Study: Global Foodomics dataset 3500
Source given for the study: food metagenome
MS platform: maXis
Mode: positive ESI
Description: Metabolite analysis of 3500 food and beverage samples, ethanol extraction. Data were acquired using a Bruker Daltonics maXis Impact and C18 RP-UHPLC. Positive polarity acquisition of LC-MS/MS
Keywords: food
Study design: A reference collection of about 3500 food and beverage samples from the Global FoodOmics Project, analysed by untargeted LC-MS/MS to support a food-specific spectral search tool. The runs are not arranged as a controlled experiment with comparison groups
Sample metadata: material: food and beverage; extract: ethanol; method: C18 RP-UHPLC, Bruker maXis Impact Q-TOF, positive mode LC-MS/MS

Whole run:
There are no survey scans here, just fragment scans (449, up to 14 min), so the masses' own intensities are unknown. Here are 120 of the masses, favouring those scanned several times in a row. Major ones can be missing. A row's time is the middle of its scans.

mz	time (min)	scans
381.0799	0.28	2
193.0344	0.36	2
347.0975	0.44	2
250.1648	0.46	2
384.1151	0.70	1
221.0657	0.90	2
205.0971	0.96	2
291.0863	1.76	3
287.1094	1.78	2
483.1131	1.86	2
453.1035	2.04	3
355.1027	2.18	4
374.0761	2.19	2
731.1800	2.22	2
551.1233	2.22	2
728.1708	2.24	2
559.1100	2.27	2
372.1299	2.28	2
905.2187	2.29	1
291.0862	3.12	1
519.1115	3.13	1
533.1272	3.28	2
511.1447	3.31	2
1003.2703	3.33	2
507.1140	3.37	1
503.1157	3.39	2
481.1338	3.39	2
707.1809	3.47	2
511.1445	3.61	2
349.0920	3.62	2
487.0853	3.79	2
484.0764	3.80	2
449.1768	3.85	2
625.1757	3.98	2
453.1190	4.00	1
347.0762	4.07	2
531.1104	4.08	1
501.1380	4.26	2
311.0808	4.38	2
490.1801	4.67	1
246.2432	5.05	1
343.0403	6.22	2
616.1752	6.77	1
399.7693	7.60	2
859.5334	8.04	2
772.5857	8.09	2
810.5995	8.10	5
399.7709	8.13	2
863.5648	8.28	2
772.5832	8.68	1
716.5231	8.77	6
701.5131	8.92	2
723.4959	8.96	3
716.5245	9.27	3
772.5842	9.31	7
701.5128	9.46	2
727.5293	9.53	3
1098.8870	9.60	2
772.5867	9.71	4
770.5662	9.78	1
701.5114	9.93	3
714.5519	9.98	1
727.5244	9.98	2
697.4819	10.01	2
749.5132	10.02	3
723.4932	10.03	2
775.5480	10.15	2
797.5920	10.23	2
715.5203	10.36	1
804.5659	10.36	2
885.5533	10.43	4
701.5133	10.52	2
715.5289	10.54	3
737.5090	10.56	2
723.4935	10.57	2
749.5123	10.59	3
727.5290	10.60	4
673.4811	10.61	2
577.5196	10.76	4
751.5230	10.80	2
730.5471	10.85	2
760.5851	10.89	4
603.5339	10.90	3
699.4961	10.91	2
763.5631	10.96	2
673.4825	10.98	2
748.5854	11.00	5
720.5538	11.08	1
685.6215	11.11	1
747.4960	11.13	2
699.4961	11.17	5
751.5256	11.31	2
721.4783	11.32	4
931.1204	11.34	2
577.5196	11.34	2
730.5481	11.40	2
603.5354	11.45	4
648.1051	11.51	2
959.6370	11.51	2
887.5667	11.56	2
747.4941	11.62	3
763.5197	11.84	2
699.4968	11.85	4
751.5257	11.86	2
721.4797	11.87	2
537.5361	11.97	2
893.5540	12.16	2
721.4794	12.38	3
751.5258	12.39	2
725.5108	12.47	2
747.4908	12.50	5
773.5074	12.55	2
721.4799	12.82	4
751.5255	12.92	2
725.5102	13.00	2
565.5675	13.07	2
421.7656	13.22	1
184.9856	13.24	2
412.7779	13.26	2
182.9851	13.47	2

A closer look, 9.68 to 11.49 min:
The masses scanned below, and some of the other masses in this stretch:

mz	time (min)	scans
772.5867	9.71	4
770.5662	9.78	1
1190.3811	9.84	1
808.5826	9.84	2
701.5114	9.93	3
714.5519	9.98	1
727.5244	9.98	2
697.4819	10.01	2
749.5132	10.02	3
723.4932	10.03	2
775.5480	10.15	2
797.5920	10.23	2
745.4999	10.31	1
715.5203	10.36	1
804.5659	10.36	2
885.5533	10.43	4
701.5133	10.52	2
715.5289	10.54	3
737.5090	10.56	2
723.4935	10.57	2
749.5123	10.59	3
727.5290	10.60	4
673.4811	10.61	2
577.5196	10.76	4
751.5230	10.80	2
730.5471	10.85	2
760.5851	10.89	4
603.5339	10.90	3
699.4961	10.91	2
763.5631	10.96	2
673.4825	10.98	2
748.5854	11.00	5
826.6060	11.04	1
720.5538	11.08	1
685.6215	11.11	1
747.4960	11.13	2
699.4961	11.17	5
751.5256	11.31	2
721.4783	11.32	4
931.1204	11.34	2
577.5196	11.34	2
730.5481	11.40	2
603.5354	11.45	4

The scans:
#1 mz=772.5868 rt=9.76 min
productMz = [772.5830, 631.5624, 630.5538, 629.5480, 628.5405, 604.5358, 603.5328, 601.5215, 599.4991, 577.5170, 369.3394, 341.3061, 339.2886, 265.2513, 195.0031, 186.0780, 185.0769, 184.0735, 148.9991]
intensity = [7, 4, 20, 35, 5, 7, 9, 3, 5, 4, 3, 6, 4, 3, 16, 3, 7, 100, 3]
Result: Peaks explained: 341.3061 C21H41O3+, 184.0735 C5H15NO4P+. The ion is C43H83NO8P+. Confidence 0.98.

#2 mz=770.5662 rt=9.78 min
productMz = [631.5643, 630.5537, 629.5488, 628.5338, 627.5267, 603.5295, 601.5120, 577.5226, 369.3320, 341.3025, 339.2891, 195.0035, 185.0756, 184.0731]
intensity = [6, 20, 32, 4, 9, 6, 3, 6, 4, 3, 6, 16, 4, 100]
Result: Fragments: 631.5643 C41H75O4+, 629.5488 C41H73O4+, 339.2891 C21H39O3+, 184.0731 C5H15NO4P+. The ion is C43H81NO8P+. Confidence 1.00. Class: Glycerophospholipids.

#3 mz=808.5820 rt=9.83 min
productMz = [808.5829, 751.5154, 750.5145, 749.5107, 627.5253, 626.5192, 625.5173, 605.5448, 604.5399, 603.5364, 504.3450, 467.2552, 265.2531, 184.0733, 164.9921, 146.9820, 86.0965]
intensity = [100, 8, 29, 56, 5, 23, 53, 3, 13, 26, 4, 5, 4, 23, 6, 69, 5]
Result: Assigned ions: 749.5107 C41H75NaO8P+, 603.5364 C39H71O4+, 467.2552 C23H41NaO6P+, 164.9921 C2H7NaO5P+, 146.9820 C2H5NaO4P+, 86.0965 C5H12N+. The ion is C44H84NNaO8P+. Confidence 0.95. Class: Glycerophospholipids.

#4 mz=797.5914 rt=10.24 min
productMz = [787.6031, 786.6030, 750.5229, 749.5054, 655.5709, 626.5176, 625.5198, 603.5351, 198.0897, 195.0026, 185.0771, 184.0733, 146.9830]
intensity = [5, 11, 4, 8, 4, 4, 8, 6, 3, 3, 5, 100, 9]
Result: Ion formula probably C45H83NO8P+.

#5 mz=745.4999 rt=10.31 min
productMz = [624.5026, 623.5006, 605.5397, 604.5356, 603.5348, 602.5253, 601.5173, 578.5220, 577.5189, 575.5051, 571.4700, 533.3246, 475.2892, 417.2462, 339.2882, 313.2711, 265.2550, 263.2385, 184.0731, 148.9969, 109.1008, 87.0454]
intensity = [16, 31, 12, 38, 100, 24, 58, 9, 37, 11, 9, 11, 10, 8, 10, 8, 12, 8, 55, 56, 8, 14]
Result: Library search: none. Formula: undetermined. Fragments with one fitting formula: 109.1008 C8H13+.

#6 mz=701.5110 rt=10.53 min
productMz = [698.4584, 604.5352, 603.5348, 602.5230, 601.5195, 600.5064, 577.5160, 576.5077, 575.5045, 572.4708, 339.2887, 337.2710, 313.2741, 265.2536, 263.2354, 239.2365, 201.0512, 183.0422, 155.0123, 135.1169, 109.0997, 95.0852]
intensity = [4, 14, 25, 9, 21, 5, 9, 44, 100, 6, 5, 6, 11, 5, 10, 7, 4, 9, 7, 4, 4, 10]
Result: Fragments: 603.5348 C39H71O4+, 601.5195 C39H69O4+, 575.5045 C37H67O4+. [M+H]+ of C39H73O8P; a weak lead is CCCCCC=CCC=CCCCCCCCC(=O)OCC(COP(=O)(O)OCC)OC(=O)CCCCCCCCCCCCCCC or something close to it. Confidence 0.53. Class: Glycerophospholipids.

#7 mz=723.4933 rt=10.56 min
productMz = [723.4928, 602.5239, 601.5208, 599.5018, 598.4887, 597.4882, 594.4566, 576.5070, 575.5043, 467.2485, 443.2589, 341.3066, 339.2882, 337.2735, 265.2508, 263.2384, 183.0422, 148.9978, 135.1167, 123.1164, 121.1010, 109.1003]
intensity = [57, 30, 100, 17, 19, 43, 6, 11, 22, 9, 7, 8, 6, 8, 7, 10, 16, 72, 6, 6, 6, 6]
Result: Appears at about the same time as scan 6, and the two masses fit one molecule, C39H73O8P, as [M+H]+ there and [M+Na]+ here. The ion is then C39H73NaO8P+.

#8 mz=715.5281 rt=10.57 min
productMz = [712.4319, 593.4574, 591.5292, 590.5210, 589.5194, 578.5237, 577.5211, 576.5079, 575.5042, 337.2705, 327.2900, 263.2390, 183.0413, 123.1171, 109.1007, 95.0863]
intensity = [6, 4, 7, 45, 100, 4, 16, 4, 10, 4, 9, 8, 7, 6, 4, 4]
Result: Assigned product ions: 589.5194 C38H69O4+, 577.5211 C37H69O4+. [M+H]+ of C40H75O8P; a weak lead is CCCCCC=CCC=CCCCCCCCC(=O)OC(COC(=O)CCCCCCCCCCCCCCCC)COP(=O)(O)OCC or something close to it. Confidence 0.62. Class: Glycerophospholipids.

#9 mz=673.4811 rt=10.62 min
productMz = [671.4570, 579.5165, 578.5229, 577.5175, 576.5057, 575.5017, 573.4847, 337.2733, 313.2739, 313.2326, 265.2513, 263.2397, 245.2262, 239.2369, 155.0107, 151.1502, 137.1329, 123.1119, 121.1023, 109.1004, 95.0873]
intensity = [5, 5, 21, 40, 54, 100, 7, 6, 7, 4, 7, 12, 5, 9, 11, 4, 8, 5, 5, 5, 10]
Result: C37H70O8P+; most likely C37H69O8P as [M+H]+. No structure assigned. A better scan would help confirm this. Confidence 0.86.

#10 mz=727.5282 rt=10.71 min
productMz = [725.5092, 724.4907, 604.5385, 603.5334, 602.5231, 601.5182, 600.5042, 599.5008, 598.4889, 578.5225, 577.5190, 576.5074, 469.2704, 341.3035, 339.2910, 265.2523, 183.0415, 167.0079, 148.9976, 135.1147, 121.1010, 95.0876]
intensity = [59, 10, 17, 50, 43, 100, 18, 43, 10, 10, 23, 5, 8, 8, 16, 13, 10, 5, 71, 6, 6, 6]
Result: Fragments: 603.5334 C39H71O4+, 601.5182 C39H69O4+. [M+H]+ of C41H75O8P; a weak lead is CCCCCC=CCC=CCCCCCCCC(=O)OC(COC(=O)CCCCCCCC=CCCCCCCCC)COP(=O)(O)OCC or something close to it.

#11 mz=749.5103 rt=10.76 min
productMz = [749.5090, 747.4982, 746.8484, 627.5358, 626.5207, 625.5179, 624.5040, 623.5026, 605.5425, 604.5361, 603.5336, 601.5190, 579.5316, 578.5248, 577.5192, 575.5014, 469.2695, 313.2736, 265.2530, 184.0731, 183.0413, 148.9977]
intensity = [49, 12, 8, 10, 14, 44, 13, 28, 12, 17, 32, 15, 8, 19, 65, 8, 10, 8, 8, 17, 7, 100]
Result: Comes out with scan 10, and the two masses fit one molecule, C41H75O8P, as [M+H]+ there and [M+Na]+ here. Assigned product ions: 627.5358 C39H72NaO4+, 625.5179 C39H70NaO4+, 148.9977 C2H7NaO4P+. [M+Na]+ of C41H75O8P; a weak lead is CCCCCC=CCC=CCCCCCCCC(=O)OC(COC(=O)CCCCCCCC=CCCCCCCCC)COP(=O)(O)OCC or something close to it. Confidence 0.52.
Candidates for C41H75O8P [M+Na]+, with the chance of each: 0.23 CCCCCC=CCC=CCCCCCCCC(=O)OC(COC(=O)CCCCCCCC=CCCCCCCCC)COP(=O)(O)OCC | 0.77 none of these

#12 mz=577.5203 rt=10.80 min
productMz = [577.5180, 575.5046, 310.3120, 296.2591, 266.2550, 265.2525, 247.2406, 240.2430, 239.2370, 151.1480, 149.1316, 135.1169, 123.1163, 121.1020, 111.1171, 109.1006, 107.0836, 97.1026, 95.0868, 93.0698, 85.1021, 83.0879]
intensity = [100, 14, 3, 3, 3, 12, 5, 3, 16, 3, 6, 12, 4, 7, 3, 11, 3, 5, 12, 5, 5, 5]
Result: Peaks explained: 265.2525 C18H33O+, 239.2370 C16H31O+, 135.1169 C10H15+. Ion formula probably C37H69O4+.

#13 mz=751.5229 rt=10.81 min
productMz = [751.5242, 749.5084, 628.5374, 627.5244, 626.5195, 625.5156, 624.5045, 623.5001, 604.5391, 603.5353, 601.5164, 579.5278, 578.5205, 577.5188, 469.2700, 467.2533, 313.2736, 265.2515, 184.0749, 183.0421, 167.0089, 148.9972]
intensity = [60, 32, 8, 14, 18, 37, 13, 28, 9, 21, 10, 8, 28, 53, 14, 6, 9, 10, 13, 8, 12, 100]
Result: Assigned product ions: 167.0089 C2H9NaO5P+, 148.9972 C2H7NaO4P+. C41H77NaO8P+; most likely C41H77O8P as [M+Na]+. No structure assigned. Confidence 0.95. Class: Glycerophospholipids.

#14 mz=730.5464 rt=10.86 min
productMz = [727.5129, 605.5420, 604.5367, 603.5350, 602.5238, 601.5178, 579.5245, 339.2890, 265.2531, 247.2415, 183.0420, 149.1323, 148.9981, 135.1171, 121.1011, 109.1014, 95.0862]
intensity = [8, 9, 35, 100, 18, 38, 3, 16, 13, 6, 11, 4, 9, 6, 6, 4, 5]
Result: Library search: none. Formula: undetermined. Fragments with one fitting formula: 135.1171 C10H15+, 121.1011 C9H13+, 95.0862 C7H11+.

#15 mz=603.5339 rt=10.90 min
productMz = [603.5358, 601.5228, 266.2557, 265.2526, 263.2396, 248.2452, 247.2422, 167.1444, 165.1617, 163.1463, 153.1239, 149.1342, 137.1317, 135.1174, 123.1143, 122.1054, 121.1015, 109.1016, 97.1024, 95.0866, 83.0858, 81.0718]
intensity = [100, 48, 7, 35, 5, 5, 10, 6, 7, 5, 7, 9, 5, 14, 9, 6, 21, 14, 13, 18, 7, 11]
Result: Ion formula probably C39H71O4+. A better scan would help confirm this.

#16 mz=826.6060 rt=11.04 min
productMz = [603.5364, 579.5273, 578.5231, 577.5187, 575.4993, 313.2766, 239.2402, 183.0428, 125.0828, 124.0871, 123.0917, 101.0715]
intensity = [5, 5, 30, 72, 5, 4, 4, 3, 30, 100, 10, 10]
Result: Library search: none. Formula: undetermined. Fragments with one fitting formula: 124.0871 C6H10N3+, 123.0917 C7H11N2+, 101.0715 C4H9N2O+.

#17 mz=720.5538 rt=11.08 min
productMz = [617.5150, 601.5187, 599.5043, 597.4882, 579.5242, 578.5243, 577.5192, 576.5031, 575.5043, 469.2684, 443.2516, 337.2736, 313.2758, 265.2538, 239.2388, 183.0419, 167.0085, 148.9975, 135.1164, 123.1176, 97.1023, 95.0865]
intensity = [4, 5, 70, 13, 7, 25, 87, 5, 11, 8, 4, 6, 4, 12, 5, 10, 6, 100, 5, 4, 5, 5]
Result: Assigned product ions: 597.4882 C32H70O7P+, 577.5192 C37H69O4+, 575.5043 C37H67O4+, 265.2538 C18H33O+. The ion is C39H79NO8P+. Confidence 0.96. Class: Glycerophospholipids.

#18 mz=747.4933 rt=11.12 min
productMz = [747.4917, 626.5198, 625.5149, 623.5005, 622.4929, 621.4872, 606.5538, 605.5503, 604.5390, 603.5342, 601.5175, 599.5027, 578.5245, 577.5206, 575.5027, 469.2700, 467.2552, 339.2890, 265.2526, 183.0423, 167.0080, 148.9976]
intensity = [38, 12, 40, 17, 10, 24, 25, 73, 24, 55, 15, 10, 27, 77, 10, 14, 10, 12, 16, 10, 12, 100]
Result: Fragment formulas: 577.5206 C37H69O4+, 148.9976 C2H7NaO4P+. C41H73NaO8P+; most likely C41H73O8P as [M+Na]+. No structure assigned. Confidence 0.74.

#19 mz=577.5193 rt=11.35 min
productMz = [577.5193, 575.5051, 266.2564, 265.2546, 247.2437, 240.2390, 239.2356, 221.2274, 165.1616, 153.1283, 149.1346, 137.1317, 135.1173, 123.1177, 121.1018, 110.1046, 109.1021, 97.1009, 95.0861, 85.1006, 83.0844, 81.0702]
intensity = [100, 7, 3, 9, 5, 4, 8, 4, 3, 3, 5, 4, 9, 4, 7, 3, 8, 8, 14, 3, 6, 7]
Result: Fragment formulas: 135.1173 C10H15+, 109.1021 C8H13+, 95.0861 C7H11+. Ion formula probably C37H69O4+.

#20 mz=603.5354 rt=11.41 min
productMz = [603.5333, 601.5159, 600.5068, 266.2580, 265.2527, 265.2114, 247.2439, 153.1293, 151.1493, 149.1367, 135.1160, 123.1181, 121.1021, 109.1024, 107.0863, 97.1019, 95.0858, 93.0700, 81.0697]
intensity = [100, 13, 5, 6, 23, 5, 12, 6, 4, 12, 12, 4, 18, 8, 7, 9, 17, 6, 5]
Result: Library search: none. Formula: undetermined. Fragments with one fitting formula: 107.0863 C8H11+, 97.1019 C7H13+, 95.0858 C7H11+, 93.0700 C7H9+, 81.0697 C6H9+.

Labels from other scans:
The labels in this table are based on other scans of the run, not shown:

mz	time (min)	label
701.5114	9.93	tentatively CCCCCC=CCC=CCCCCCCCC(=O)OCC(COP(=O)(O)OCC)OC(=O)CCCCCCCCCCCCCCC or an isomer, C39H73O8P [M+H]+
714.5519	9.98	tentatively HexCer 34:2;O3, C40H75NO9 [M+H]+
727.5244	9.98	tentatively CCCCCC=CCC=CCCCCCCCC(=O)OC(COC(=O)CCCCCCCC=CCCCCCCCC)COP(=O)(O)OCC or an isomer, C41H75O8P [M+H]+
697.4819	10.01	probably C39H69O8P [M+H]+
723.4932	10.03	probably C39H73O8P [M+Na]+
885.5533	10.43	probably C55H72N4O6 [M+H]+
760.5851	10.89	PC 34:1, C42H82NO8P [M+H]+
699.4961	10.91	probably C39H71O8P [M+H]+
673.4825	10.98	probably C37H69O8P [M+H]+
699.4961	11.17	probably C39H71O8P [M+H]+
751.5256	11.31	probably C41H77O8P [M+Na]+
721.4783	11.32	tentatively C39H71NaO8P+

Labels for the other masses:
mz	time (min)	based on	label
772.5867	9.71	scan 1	C43H83NO8P+
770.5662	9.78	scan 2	C43H81NO8P+
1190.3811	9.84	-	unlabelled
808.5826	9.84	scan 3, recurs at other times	C44H84NNaO8P+ (perhaps background, or a peak's tail)
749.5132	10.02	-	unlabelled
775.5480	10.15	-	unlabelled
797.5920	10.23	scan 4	perhaps an isotope peak of C45H83NO8P+
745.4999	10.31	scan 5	unlabelled
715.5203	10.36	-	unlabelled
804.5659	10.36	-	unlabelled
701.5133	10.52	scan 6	tentatively CCCCCC=CCC=CCCCCCCCC(=O)OCC(COP(=O)(O)OCC)OC(=O)CCCCCCCCCCCCCCC or an isomer, C39H73O8P [M+H]+
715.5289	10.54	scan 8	tentatively CCCCCC=CCC=CCCCCCCCC(=O)OC(COC(=O)CCCCCCCCCCCCCCCC)COP(=O)(O)OCC or an isomer, C40H75O8P [M+H]+
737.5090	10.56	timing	probably [M+Na]+ of the molecule that gives 715.5289 (C40H75O8P)
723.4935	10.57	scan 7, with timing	probably [M+Na]+ of the molecule that gives 701.5133 (C39H73O8P)
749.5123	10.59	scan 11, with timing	probably [M+Na]+ of the molecule that gives 727.5290 (C41H75O8P)
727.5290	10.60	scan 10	tentatively CCCCCC=CCC=CCCCCCCCC(=O)OC(COC(=O)CCCCCCCC=CCCCCCCCC)COP(=O)(O)OCC or an isomer, C41H75O8P [M+H]+
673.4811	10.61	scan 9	probably C37H69O8P [M+H]+
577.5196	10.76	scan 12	tentatively C37H69O4+
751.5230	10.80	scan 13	probably C41H77O8P [M+Na]+
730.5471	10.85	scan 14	unlabelled
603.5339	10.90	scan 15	tentatively C39H71O4+
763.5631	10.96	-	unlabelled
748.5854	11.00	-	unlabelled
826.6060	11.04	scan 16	unlabelled
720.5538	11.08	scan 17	C39H79NO8P+
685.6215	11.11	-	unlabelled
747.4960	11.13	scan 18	probably C41H73O8P [M+Na]+
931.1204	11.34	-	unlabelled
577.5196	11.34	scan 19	tentatively C37H69O4+
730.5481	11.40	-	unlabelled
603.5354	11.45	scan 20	unlabelled

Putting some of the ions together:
- At 10.52 min, 2 masses probably come from one molecule, tentatively CCCCCC=CCC=CCCCCCCCC(=O)OCC(COP(=O)(O)OCC)OC(=O)CCCCCCCCCCCCCCC or an isomer (C39H73O8P): 701.5133 [M+H]+ and 723.4935 [M+Na]+.
- At 10.54 min, 2 masses probably come from one molecule, tentatively CCCCCC=CCC=CCCCCCCCC(=O)OC(COC(=O)CCCCCCCCCCCCCCCC)COP(=O)(O)OCC or an isomer (C40H75O8P): 715.5289 [M+H]+ and 737.5090 [M+Na]+.
- At 10.60 min, 2 masses probably come from one molecule, tentatively CCCCCC=CCC=CCCCCCCCC(=O)OC(COC(=O)CCCCCCCC=CCCCCCCCC)COP(=O)(O)OCC or an isomer (C41H75O8P): 727.5290 [M+H]+ and 749.5123 [M+Na]+.